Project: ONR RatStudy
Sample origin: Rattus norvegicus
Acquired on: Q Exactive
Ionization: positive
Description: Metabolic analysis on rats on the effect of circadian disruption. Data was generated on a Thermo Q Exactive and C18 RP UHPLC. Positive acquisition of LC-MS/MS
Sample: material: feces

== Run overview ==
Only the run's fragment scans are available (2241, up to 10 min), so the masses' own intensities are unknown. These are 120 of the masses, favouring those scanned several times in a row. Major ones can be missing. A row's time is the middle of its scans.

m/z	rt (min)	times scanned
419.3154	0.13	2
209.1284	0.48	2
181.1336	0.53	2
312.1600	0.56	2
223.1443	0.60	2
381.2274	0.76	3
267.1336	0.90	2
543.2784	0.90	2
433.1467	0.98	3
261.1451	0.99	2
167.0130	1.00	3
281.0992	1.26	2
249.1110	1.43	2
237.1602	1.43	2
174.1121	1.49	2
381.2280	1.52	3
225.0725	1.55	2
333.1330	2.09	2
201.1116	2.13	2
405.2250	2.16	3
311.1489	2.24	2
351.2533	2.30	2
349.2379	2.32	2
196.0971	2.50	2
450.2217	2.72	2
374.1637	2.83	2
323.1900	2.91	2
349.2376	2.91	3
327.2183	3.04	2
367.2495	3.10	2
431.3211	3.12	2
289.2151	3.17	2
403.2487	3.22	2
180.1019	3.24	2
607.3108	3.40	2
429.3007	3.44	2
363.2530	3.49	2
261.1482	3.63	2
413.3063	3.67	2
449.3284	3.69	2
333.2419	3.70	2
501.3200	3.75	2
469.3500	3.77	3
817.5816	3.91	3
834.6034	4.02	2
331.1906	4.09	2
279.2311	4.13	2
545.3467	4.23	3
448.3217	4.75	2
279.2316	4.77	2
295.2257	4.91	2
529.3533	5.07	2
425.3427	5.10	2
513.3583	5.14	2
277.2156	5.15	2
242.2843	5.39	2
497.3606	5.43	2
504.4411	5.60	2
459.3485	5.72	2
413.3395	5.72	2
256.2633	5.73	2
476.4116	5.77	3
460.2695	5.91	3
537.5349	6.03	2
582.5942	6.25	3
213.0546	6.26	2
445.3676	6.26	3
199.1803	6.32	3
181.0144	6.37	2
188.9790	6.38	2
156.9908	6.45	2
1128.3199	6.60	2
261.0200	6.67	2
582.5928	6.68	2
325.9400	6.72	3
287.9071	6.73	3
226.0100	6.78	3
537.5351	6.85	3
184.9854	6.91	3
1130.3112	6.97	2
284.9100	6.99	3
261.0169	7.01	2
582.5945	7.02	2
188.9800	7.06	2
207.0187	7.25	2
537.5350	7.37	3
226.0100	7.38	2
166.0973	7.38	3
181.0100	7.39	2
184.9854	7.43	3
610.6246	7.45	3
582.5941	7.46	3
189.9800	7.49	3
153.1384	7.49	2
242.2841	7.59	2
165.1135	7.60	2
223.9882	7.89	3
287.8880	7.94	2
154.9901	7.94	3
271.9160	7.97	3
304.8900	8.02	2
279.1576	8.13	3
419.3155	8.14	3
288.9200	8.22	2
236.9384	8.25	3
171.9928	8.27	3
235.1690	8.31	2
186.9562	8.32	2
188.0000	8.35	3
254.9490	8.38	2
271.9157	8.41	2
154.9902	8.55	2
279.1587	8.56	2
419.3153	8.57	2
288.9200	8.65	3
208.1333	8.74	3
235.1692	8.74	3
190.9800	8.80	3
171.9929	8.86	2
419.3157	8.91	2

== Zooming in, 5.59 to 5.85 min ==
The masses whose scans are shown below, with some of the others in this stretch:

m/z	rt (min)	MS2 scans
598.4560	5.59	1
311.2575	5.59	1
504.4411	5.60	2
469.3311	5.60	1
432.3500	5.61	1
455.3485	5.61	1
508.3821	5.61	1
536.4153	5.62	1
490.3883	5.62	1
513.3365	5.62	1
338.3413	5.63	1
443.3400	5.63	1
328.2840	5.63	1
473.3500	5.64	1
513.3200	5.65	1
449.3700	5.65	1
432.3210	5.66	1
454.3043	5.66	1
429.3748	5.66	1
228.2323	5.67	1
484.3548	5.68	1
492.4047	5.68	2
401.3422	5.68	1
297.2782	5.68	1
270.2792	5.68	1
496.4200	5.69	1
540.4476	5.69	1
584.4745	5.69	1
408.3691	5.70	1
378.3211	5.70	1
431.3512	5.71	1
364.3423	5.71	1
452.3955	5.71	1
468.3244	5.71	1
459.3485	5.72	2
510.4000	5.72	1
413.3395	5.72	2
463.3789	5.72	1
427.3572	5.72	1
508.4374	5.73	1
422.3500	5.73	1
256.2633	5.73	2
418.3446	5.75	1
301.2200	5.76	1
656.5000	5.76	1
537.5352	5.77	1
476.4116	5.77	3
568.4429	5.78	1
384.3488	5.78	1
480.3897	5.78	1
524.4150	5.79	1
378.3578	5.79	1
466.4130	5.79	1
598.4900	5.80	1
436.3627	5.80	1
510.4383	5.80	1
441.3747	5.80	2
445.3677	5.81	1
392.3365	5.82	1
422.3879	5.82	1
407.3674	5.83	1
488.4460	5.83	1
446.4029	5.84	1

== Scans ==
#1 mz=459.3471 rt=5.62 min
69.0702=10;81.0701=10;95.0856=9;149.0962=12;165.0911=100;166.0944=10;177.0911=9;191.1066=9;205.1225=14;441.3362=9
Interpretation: Ion formula C29H47O4+; adduct and structure open. Estimated probability 0.97.
Fragment ions:
  441.3362: C29H45O3+ (loss of H2O)
  205.1225: C13H17O2+
  191.1066: C12H15O2+
  177.0911: C11H13O2+
  165.0911: C10H13O2+
  149.0962: C10H13O+
  95.0856: C7H11+
  81.0701: C6H9+
  69.0702: C5H9+

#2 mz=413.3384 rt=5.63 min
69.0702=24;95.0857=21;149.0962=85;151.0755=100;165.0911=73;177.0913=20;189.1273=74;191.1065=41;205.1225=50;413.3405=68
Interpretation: Formula candidates: C23H45N2O4+ 0.59; C28H45O2+ 0.37. The first would be C23H44N2O4 as [M+H]+. Under C23H45N2O4+: fragments: 205.1225 C13H17O2+, 191.1065 C12H15O2+, 189.1273 C13H17O+, 177.0913 C11H13O2+, 165.0911 C10H13O2+, 151.0755 C9H11O2+, 149.0962 C10H13O+, 95.0857 C7H11+, 69.0702 C5H9+. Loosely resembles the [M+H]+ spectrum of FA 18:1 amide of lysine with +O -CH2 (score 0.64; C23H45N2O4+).

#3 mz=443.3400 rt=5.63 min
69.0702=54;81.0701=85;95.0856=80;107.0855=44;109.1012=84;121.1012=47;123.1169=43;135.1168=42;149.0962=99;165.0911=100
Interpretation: Low-mass fragments fit 135.1168 C10H15+, 123.1169 C9H15+, 109.1012 C8H13+, 107.0855 C8H11+, 95.0856 C7H11+, 81.0701 C6H9+, 69.0702 C5H9+.

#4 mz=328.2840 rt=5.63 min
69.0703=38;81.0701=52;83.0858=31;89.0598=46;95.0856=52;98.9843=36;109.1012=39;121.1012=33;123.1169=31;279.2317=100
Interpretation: Ion formula C19H38NO3+; adduct and structure open. Estimated probability 1.00.
Fragment ions:
  279.2317: C18H31O2+
  123.1169: C9H15+
  109.1012: C8H13+
  95.0856: C7H11+
  83.0858: C6H11+
  81.0701: C6H9+
  69.0703: C5H9+

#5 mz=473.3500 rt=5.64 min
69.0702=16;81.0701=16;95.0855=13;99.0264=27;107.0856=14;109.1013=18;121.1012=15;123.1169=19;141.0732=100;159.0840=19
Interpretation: Low-mass fragments fit 123.1169 C9H15+, 109.1013 C8H13+, 107.0856 C8H11+, 95.0855 C7H11+, 81.0701 C6H9+, 69.0702 C5H9+.

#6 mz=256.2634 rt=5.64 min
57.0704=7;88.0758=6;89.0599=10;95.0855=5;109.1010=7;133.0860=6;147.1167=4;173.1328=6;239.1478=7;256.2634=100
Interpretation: Ion formula C16H34NO+; adduct and structure open. Estimated probability 0.95.
Structure candidates for C16H33NO [M+H]+, most likely first:
  Palmitamide, CCCCCCCCCCCCCCCC(N)=O, p=0.26
  other, p=0.74
Fragment ions:
  256.2634: C16H34NO+ (precursor)
  109.1010: C8H13+
  95.0855: C7H11+
  88.0758: C4H10NO+
  57.0704: C4H9+

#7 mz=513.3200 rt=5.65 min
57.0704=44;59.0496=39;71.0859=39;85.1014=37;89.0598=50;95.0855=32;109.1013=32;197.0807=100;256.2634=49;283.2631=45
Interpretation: Low-mass fragments fit 109.1013 C8H13+, 95.0855 C7H11+, 89.0598 C4H9O2+, 85.1014 C6H13+, 71.0859 C5H11+, 59.0496 C3H7O+, 57.0704 C4H9+.

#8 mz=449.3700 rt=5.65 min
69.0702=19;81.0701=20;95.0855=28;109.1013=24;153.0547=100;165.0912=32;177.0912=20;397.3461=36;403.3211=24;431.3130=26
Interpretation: Low-mass fragments fit 109.1013 C8H13+, 95.0855 C7H11+, 81.0701 C6H9+, 69.0702 C5H9+.

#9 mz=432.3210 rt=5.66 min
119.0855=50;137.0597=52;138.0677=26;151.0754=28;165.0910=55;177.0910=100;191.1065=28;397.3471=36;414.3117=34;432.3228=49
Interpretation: Best formula C25H41N3O3 as [M+H]+; not identified further.
Fragment ions:
  432.3228: C25H42N3O3+ (precursor)
  414.3117: C25H40N3O2+ (loss of H2O)
  191.1065: C12H15O2+
  177.0910: C11H13O2+
  165.0910: C10H13O2+
  151.0754: C9H11O2+
  138.0677: C8H10O2+•
  137.0597: C8H9O2+
  119.0855: C9H11+

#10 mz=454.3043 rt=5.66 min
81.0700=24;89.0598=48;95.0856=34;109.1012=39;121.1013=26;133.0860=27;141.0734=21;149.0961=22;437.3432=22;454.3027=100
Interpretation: Appears at about the same time as scan 9, and the two masses fit one molecule, C25H41N3O3, as [M+H]+ there and [M+Na]+ here. Without that clue: Low-mass fragments fit 109.1012 C8H13+, 95.0856 C7H11+, 89.0598 C4H9O2+, 81.0700 C6H9+.

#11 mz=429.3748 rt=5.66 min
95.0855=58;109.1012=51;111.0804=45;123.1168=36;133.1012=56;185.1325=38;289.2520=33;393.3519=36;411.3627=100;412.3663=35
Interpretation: Likely formula C29H48O2 ([M+H]+, ion C29H49O2+). Estimated probability 0.91.
Fragment ions:
  411.3627: C29H47O+ (loss of H2O)
  393.3519: C29H45+ (loss of 2 H2O)
  289.2520: C20H33O+
  185.1325: C14H17+
  133.1012: C10H13+
  123.1168: C9H15+
  111.0804: C7H11O+
  109.1012: C8H13+
  95.0855: C7H11+

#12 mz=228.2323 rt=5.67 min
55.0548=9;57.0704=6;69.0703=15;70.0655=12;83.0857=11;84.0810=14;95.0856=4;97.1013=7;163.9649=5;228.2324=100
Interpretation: Ion formula C14H30NO+; adduct and structure open. Estimated probability 1.00.
Fragment ions:
  228.2324: C14H30NO+ (precursor)
  97.1013: C7H13+
  95.0856: C7H11+
  84.0810: C5H10N+
  83.0857: C6H11+
  70.0655: C4H8N+
  69.0703: C5H9+
  57.0704: C4H9+
  55.0548: C4H7+

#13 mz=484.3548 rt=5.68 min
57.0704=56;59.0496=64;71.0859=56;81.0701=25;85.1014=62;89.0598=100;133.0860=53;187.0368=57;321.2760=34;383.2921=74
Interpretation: Low-mass fragments fit 89.0598 C4H9O2+, 85.1014 C6H13+, 81.0701 C6H9+, 71.0859 C5H11+, 59.0496 C3H7O+, 57.0704 C4H9+.

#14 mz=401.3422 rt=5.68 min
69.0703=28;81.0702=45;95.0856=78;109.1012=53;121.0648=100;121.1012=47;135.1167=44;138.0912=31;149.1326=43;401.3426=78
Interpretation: Ion formula C27H45O2+; adduct and structure open. Estimated probability 0.93.
Structure candidates, most likely first:
  CC(C=CCC(C)C1CCC2C3CCC4CCCCC4(C)C3CCC12C)=C(O)O as [M+H]+, p=0.18
  CC(=CO)C(=O)CCC(C)C1CCC2C3CCC4CCCCC4(C)C3CCC12C as [M+H]+, p=0.07
  C=CCOC(=O)CCC(C)C1CCC2C3CCC4CCCCC4(C)C3CCC12C as [M+H]+, p=0.05
  3beta-Hydroxy-5beta-cholestan-26-oic acid, CC(CCCC(C)C1CCC2C3CCC4CC(O)CCC4(C)C3CCC12C)C(=O)O as [M+H-H2O]+, p=0.04
  other, p=0.66
Fragment ions:
  401.3426: C27H45O2+ (precursor)
  149.1326: C11H17+
  135.1167: C10H15+
  121.0648: C8H9O+
  109.1012: C8H13+
  95.0856: C7H11+
  81.0702: C6H9+
  69.0703: C5H9+

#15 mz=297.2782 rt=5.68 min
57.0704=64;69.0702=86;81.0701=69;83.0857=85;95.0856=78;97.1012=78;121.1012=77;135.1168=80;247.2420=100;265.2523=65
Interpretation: Tentatively the lipid FA 18:1 methyl ester (C19H36O2, [M+H]+). Estimated probability 0.65.
Fragment ions:
  265.2523: C18H33O+ (loss of CH4O)
  247.2420: C18H31+
  135.1168: C10H15+
  97.1012: C7H13+
  95.0856: C7H11+
  83.0857: C6H11+
  81.0701: C6H9+
  69.0702: C5H9+
  57.0704: C4H9+

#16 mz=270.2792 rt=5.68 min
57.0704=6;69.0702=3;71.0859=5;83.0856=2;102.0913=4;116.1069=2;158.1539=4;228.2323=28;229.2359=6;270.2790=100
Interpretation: Likely formula C17H35NO ([M+H]+, ion C17H36NO+). Estimated probability 0.96.
Fragment ions:
  270.2790: C17H36NO+ (precursor)
  228.2323: C14H30NO+ (loss of C3H6)
  158.1539: C9H20NO+
  116.1069: C6H14NO+
  102.0913: C5H12NO+
  83.0856: C6H11+
  71.0859: C5H11+
  69.0702: C5H9+
  57.0704: C4H9+

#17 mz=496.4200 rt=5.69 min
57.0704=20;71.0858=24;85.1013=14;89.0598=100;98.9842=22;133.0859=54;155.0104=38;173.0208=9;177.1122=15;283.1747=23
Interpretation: [M+NH4]+ of C26H54O7; a weak lead is 3,6,9,12,15,18-Hexaoxadotriacontan-1-ol, CCCCCCCCCCCCCCOCCOCCOCCOCCOCCOCCO or something close to it. Estimated probability 0.54.
Fragment ions:
  283.1747: C12H27O7+
  85.1013: C6H13+
  71.0858: C5H11+
  57.0704: C4H9+

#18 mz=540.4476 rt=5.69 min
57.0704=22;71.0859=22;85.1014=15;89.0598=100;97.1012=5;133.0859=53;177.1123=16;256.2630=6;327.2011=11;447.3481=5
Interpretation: Likely formula C28H58O8 ([M+NH4]+, ion C28H62NO8+). Estimated probability 0.96. Class: Organooxygen compounds.
Structure candidates for C28H58O8 [M+NH4]+, most likely first:
  CCCCCCCCCCCCCCOCCOCCOCCOCCOCCOCCOCCO, p=0.48
  other, p=0.52
Fragment ions:
  327.2011: C14H31O8+
  256.2630: C16H34NO+
  97.1012: C7H13+
  85.1014: C6H13+
  71.0859: C5H11+
  57.0704: C4H9+

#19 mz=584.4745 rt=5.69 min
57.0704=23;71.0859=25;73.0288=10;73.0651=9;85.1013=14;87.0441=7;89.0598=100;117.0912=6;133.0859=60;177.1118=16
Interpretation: [M+NH4]+ of C30H62O9; a weak lead is CCCCCCCCCCCCCCOCCOCCOCCOCCOCCOCCOCCOCCO or something close to it. Estimated probability 0.59. Class: Organooxygen compounds.
Fragment ions:
  177.1118: C8H17O4+
  133.0859: C6H13O3+
  117.0912: C6H13O2+
  89.0598: C4H9O2+
  87.0441: C4H7O2+
  85.1013: C6H13+
  73.0651: C4H9O+
  73.0288: C3H5O2+
  71.0859: C5H11+
  57.0704: C4H9+

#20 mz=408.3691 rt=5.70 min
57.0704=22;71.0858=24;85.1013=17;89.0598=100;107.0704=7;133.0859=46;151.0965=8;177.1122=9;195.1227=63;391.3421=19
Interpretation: [M+NH4]+ of C22H46O5; a weak lead is 2-[2-[2-(2-tetradecoxyethoxy)ethoxy]ethoxy]ethanol, CCCCCCCCCCCCCCOCCOCCOCCOCCO or something close to it. Estimated probability 0.62. Class: Organooxygen compounds.
Fragment ions:
  391.3421: C22H47O5+ (loss of NH3)
  195.1227: C8H19O5+
  151.0965: C6H15O4+
  107.0704: C4H11O3+
  85.1013: C6H13+
  71.0858: C5H11+
  57.0704: C4H9+

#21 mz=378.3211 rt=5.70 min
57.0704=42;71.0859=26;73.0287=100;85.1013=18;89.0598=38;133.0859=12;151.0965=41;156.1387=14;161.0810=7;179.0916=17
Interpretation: Likely formula C20H40O5 ([M+NH4]+, ion C20H44NO5+). Estimated probability 0.96.
Structure candidates for C20H40O5 [M+NH4]+, most likely first:
  CCCCCCCCCCCCCOCCOCCOCCOC=O (in silico), p=0.17
  other, p=0.83
Fragment ions:
  179.0916: C7H15O5+
  161.0810: C7H13O4+
  156.1387: C9H18NO+
  151.0965: C6H15O4+
  85.1013: C6H13+
  73.0287: C3H5O2+
  71.0859: C5H11+
  57.0704: C4H9+

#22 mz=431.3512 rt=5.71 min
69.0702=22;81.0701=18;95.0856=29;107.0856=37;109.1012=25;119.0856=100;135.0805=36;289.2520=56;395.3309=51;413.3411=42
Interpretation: Best ion formula, uncertain: C28H47O3+. Estimated probability 0.78.
Fragment ions:
  413.3411: C28H45O2+ (loss of H2O)
  395.3309: C28H43O+ (loss of 2 H2O)
  289.2520: C20H33O+
  135.0805: C9H11O+
  119.0856: C9H11+
  109.1012: C8H13+
  107.0856: C8H11+
  95.0856: C7H11+
  81.0701: C6H9+
  69.0702: C5H9+

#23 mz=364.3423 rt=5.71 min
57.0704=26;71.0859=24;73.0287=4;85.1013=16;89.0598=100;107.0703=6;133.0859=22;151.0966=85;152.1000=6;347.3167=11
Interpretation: [M+NH4]+ of C20H42O4; a weak lead is 2-[2-(2-tetradecoxyethoxy)ethoxy]ethanol, CCCCCCCCCCCCCCOCCOCCOCCO or something close to it. Estimated probability 0.59. Class: Organooxygen compounds.
Fragment ions:
  347.3167: C20H43O4+ (loss of NH3)
  151.0966: C6H15O4+
  107.0703: C4H11O3+
  85.1013: C6H13+
  73.0287: C3H5O2+
  71.0859: C5H11+
  57.0704: C4H9+

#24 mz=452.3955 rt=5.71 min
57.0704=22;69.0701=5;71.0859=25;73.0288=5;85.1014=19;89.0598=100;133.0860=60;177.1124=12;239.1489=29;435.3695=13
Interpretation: [M+NH4]+ of C24H50O6; a weak lead is CCCCCCCCCCCCCCOCCOCCOCCOCCOCCO or something close to it. Estimated probability 0.55. Class: Organooxygen compounds.
Fragment ions:
  435.3695: C24H51O6+ (loss of NH3)
  239.1489: C10H23O6+
  85.1014: C6H13+
  73.0288: C3H5O2+
  71.0859: C5H11+
  69.0701: C5H9+
  57.0704: C4H9+

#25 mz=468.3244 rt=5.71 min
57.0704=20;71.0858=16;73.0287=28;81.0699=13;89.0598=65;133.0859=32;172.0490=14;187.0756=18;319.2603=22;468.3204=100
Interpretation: Low-mass fragments fit 89.0598 C4H9O2+, 81.0699 C6H9+, 73.0287 C3H5O2+, 71.0858 C5H11+, 57.0704 C4H9+.

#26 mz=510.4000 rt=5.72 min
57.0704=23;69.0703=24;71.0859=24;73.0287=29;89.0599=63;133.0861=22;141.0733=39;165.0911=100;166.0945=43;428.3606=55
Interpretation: Likely formula C26H52O8 ([M+NH4]+, ion C26H56NO8+). A better scan would help confirm this. Estimated probability 0.87.
Fragment ions:
  165.0911: C10H13O2+
  133.0861: C6H13O3+
  89.0599: C4H9O2+
  73.0287: C3H5O2+
  71.0859: C5H11+
  69.0703: C5H9+
  57.0704: C4H9+

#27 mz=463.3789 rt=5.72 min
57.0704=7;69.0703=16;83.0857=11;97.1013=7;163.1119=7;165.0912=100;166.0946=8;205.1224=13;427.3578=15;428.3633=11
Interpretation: [M+H]+ of C29H50O4; a weak lead is Cc1c(C)c2c(c(C)c1O)CCC(C)(CCCC(C)CCCC(C)(O)CCCC(C)(C)O)O2 or something close to it. Estimated probability 0.51. Class: Prenol lipids.
Structure candidates for C29H50O4 [M+H]+, most likely first:
  Cc1c(C)c2c(c(C)c1O)CCC(C)(CCCC(C)CCCC(C)(O)CCCC(C)(C)O)O2, p=0.15
  Cc1c(C)c2c(c(C)c1O)CCC(C)(CCCC(C)CC(O)CC(C)CCCC(C)(C)O)O2, p=0.05
  other, p=0.80
Fragment ions:
  428.3633: C29H48O2+•
  427.3578: C29H47O2+ (loss of 2 H2O)
  205.1224: C13H17O2+
  165.0912: C10H13O2+
  163.1119: C11H15O+
  97.1013: C7H13+
  83.0857: C6H11+
  69.0703: C5H9+
  57.0704: C4H9+

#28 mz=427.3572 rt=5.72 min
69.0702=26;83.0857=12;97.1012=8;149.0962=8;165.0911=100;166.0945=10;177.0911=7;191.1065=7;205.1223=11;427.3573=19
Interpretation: Appears at about the same time as scan 27, and the two masses fit one molecule, C29H50O4, as [M+H]+ there and [M+H-2H2O]+ here. The ion is then C29H47O2+.
Structure candidates for C29H46O2 [M+H]+, most likely first:
  CC(C)=CCCC(C)=CCCC(C)CCCC1(C)CCc2c(C)c(O)c(C)c(C)c2O1, p=0.49
  other, p=0.51
Fragment ions:
  427.3573: C29H47O2+ (precursor)
  205.1223: C13H17O2+
  191.1065: C12H15O2+
  177.0911: C11H13O2+
  165.0911: C10H13O2+
  149.0962: C10H13O+
  97.1012: C7H13+
  83.0857: C6H11+
  69.0702: C5H9+

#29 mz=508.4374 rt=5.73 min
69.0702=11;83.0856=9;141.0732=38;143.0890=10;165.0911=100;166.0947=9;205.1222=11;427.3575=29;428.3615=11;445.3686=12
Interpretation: Best ion formula, uncertain: C31H58NO4+. A better scan would help confirm this. Estimated probability 0.83.
Fragment ions:
  445.3686: C29H49O3+
  427.3575: C29H47O2+
  205.1222: C13H17O2+
  165.0911: C10H13O2+
  83.0856: C6H11+
  69.0702: C5H9+

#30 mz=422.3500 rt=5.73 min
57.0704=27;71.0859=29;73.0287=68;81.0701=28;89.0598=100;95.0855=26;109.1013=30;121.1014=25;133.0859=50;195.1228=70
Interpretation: Likely formula C22H44O6 ([M+NH4]+, ion C22H48NO6+). A better scan would help confirm this. Estimated probability 0.73.
Fragment ions:
  195.1228: C8H19O5+
  109.1013: C8H13+
  95.0855: C7H11+
  81.0701: C6H9+
  73.0287: C3H5O2+
  71.0859: C5H11+
  57.0704: C4H9+

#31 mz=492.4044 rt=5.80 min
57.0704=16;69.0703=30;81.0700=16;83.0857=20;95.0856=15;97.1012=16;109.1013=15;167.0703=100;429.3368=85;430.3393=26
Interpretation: Likely formula C30H50O4 ([M+NH4]+, ion C30H54NO4+). Estimated probability 0.74.
Fragment ions:
  429.3368: C28H45O3+
  167.0703: C9H11O3+
  109.1013: C8H13+
  97.1012: C7H13+
  95.0856: C7H11+
  83.0857: C6H11+
  81.0700: C6H9+
  69.0703: C5H9+
  57.0704: C4H9+

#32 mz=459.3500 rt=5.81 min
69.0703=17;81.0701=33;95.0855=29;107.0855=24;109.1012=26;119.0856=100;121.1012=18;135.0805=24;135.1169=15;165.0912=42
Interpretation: Formula candidates: C26H51O4S+ 0.56. The first would be C26H50O4S as [M+H]+. Under C26H51O4S+: peaks explained: 165.0912 C10H13O2+, 135.1169 C10H15+, 135.0805 C9H11O+, 119.0856 C9H11+, 109.1012 C8H13+, 107.0855 C8H11+, 95.0855 C7H11+, 81.0701 C6H9+, 69.0703 C5H9+.

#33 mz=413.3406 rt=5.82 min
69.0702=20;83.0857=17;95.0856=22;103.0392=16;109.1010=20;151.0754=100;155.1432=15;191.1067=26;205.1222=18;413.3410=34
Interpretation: Best ion formula, uncertain: C28H45O2+. Estimated probability 0.83. Class: Prenol lipids.
Fragment ions:
  413.3410: C28H45O2+ (precursor)
  205.1222: C13H17O2+
  191.1067: C12H15O2+
  155.1432: C10H19O+
  151.0754: C9H11O2+
  109.1010: C8H13+
  95.0856: C7H11+
  83.0857: C6H11+
  69.0702: C5H9+

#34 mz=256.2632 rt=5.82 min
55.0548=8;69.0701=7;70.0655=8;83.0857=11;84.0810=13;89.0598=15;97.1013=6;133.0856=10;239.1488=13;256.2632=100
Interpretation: Best ion formula, uncertain: C16H34NO+. Estimated probability 0.79.
Fragment ions:
  256.2632: C16H34NO+ (precursor)
  97.1013: C7H13+
  84.0810: C5H10N+
  83.0857: C6H11+
  70.0655: C4H8N+
  69.0701: C5H9+
  55.0548: C4H7+

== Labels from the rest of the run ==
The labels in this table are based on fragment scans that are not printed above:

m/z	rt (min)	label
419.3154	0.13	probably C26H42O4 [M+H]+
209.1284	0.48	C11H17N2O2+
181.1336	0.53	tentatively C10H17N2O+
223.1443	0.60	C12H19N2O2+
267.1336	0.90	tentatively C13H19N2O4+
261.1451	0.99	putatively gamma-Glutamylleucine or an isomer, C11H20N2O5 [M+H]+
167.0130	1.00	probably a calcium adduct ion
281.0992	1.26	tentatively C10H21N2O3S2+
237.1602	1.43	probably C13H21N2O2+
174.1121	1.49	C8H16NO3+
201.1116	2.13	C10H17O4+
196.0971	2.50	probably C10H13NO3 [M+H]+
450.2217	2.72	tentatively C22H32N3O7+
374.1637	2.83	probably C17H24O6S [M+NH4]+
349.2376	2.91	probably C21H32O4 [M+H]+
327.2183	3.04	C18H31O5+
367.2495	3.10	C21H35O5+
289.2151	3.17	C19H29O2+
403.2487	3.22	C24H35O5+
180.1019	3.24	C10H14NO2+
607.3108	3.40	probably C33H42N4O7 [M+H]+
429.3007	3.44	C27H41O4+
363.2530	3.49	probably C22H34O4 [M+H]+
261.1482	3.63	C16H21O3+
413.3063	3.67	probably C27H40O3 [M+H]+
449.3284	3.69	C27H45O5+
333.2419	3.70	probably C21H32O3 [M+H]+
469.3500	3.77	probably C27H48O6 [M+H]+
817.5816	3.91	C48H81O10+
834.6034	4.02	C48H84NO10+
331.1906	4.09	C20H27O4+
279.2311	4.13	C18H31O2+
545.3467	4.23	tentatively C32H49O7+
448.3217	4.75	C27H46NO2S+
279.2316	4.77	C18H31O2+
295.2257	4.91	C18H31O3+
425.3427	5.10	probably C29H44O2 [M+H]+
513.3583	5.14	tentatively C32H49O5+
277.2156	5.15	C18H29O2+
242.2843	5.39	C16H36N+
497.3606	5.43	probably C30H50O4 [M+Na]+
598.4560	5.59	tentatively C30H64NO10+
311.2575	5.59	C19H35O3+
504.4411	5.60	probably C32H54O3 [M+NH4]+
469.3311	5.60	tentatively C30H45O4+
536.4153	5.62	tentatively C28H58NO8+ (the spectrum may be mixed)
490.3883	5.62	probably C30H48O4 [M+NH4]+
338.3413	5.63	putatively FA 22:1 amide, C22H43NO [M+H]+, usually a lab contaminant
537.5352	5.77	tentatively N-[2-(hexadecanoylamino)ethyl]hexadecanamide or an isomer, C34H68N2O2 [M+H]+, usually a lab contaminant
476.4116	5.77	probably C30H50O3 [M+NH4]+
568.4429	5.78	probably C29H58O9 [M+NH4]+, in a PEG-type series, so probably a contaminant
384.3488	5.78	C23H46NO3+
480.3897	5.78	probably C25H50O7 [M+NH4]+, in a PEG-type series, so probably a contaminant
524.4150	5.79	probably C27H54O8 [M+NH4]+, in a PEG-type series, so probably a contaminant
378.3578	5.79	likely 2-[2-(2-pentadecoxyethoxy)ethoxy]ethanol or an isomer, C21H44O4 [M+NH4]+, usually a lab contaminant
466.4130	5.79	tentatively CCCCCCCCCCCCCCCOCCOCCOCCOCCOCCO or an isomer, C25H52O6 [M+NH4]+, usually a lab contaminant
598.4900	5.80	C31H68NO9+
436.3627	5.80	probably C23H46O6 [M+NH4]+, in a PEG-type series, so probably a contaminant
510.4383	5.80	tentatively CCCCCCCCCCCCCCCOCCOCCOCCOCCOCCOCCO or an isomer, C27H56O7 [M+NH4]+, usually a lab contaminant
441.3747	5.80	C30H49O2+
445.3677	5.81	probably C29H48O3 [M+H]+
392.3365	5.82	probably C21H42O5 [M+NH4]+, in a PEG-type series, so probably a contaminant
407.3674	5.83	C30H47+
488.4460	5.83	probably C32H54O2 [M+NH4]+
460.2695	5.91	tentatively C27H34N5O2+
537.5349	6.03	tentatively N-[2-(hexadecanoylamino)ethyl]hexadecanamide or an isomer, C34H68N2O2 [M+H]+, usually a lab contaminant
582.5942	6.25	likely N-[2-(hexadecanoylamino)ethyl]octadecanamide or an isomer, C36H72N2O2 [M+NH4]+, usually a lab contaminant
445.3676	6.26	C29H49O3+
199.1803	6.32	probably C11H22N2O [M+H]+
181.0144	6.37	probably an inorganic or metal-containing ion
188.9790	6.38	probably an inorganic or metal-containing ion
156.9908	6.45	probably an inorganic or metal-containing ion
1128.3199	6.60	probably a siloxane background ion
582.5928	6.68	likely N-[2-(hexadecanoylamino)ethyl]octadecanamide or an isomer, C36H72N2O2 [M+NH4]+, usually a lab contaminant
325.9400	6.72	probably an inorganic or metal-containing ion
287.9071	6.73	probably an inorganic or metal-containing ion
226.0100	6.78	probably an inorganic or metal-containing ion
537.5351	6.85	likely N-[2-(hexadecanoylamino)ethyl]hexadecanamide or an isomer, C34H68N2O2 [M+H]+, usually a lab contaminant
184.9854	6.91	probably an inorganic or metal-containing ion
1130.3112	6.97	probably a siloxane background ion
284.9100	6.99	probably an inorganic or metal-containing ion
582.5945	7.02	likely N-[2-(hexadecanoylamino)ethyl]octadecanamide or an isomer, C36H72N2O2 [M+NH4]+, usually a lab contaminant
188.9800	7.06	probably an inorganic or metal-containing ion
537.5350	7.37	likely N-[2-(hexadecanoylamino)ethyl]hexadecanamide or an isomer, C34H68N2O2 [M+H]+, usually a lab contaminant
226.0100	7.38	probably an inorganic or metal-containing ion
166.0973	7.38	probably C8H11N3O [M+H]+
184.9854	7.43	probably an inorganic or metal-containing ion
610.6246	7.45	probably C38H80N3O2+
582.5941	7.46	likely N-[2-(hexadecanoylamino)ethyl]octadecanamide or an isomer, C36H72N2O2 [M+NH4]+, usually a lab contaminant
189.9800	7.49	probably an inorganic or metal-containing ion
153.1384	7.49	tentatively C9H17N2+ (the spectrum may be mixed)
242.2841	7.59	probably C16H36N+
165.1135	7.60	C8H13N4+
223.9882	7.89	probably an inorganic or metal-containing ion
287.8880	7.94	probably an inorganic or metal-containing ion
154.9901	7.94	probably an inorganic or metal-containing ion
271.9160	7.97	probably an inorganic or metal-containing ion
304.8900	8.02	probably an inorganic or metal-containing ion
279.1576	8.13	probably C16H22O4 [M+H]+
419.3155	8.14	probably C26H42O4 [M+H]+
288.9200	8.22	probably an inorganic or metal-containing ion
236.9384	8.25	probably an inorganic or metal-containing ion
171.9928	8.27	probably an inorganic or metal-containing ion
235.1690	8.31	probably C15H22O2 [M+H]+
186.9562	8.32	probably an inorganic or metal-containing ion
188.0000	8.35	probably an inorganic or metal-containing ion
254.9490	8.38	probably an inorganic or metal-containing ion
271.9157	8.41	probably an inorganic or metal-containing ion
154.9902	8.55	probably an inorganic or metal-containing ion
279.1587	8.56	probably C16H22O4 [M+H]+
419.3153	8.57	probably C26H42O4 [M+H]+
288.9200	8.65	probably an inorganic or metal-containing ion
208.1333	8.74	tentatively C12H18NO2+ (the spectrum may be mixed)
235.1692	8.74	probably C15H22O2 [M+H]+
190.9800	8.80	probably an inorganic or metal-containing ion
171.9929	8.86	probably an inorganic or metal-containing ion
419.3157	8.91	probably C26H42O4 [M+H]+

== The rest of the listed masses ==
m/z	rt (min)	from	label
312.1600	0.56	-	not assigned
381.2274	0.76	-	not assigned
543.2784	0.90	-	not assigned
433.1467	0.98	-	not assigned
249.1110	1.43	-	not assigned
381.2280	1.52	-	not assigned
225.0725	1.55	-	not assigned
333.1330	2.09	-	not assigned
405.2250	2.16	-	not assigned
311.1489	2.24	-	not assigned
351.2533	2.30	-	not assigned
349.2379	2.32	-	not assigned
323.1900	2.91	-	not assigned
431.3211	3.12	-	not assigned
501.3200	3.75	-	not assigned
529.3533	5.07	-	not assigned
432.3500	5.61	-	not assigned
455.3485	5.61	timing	probably [M+H-H2O]+ of the molecule that gives 490.3883 (C30H48O4)
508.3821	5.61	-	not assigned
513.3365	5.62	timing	probably [M+K]+ of the molecule that gives 492.4047 (C30H50O4)
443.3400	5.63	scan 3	not assigned
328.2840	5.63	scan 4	C19H38NO3+
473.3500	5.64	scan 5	not assigned
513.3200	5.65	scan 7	not assigned
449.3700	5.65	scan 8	not assigned
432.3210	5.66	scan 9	probably C25H41N3O3 [M+H]+
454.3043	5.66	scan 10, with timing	probably [M+Na]+ of the molecule that gives 432.3210 (C25H41N3O3)
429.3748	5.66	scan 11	probably C29H48O2 [M+H]+
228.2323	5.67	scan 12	C14H30NO+
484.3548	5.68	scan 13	not assigned
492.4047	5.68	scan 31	probably C30H50O4 [M+NH4]+
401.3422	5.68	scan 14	C27H45O2+
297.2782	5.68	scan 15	tentatively FA 18:1 methyl ester, C19H36O2 [M+H]+
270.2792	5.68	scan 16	probably C17H35NO [M+H]+
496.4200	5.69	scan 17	tentatively 3,6,9,12,15,18-Hexaoxadotriacontan-1-ol or an isomer, C26H54O7 [M+NH4]+, usually a lab contaminant
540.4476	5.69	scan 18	probably C28H58O8 [M+NH4]+, in a PEG-type series, so probably a contaminant
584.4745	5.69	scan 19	tentatively CCCCCCCCCCCCCCOCCOCCOCCOCCOCCOCCOCCOCCO or an isomer, C30H62O9 [M+NH4]+, usually a lab contaminant
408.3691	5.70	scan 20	tentatively 2-[2-[2-(2-tetradecoxyethoxy)ethoxy]ethoxy]ethanol or an isomer, C22H46O5 [M+NH4]+, usually a lab contaminant
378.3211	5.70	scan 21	probably C20H40O5 [M+NH4]+
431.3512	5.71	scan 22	tentatively C28H47O3+
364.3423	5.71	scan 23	tentatively 2-[2-(2-tetradecoxyethoxy)ethoxy]ethanol or an isomer, C20H42O4 [M+NH4]+, usually a lab contaminant
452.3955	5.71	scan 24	tentatively CCCCCCCCCCCCCCOCCOCCOCCOCCOCCO or an isomer, C24H50O6 [M+NH4]+, usually a lab contaminant
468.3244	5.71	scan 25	not assigned
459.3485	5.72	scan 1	C29H47O4+
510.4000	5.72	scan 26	probably C26H52O8 [M+NH4]+
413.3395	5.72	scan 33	tentatively C28H45O2+
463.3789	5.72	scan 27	tentatively Cc1c(C)c2c(c(C)c1O)CCC(C)(CCCC(C)CCCC(C)(O)CCCC(C)(C)O)O2 or an isomer, C29H50O4 [M+H]+
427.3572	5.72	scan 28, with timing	probably [M+H-2H2O]+ of the molecule that gives 463.3789 (C29H50O4)
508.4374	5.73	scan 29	tentatively C31H58NO4+
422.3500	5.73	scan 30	probably C22H44O6 [M+NH4]+
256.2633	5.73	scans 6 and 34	C16H34NO+
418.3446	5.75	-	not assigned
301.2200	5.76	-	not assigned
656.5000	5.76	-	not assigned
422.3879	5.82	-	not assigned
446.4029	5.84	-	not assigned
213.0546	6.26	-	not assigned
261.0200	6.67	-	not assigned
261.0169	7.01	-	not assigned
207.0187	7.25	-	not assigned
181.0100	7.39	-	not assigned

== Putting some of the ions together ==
- At 5.62 min, 2 masses probably come from one molecule, C30H48O4: 490.3883 [M+NH4]+ and 455.3485 [M+H-H2O]+.
- At 5.66 min, 2 masses probably come from one molecule, C25H41N3O3: 432.3210 [M+H]+ and 454.3043 [M+Na]+.
- At 5.68 min, 2 masses probably come from one molecule, C30H50O4: 492.4047 [M+NH4]+ and 513.3365 [M+K]+.
- At 5.72 min, 2 masses probably come from one molecule, tentatively Cc1c(C)c2c(c(C)c1O)CCC(C)(CCCC(C)CCCC(C)(O)CCCC(C)(C)O)O2 or an isomer (C29H50O4): 463.3789 [M+H]+ and 427.3572 [M+H-2H2O]+.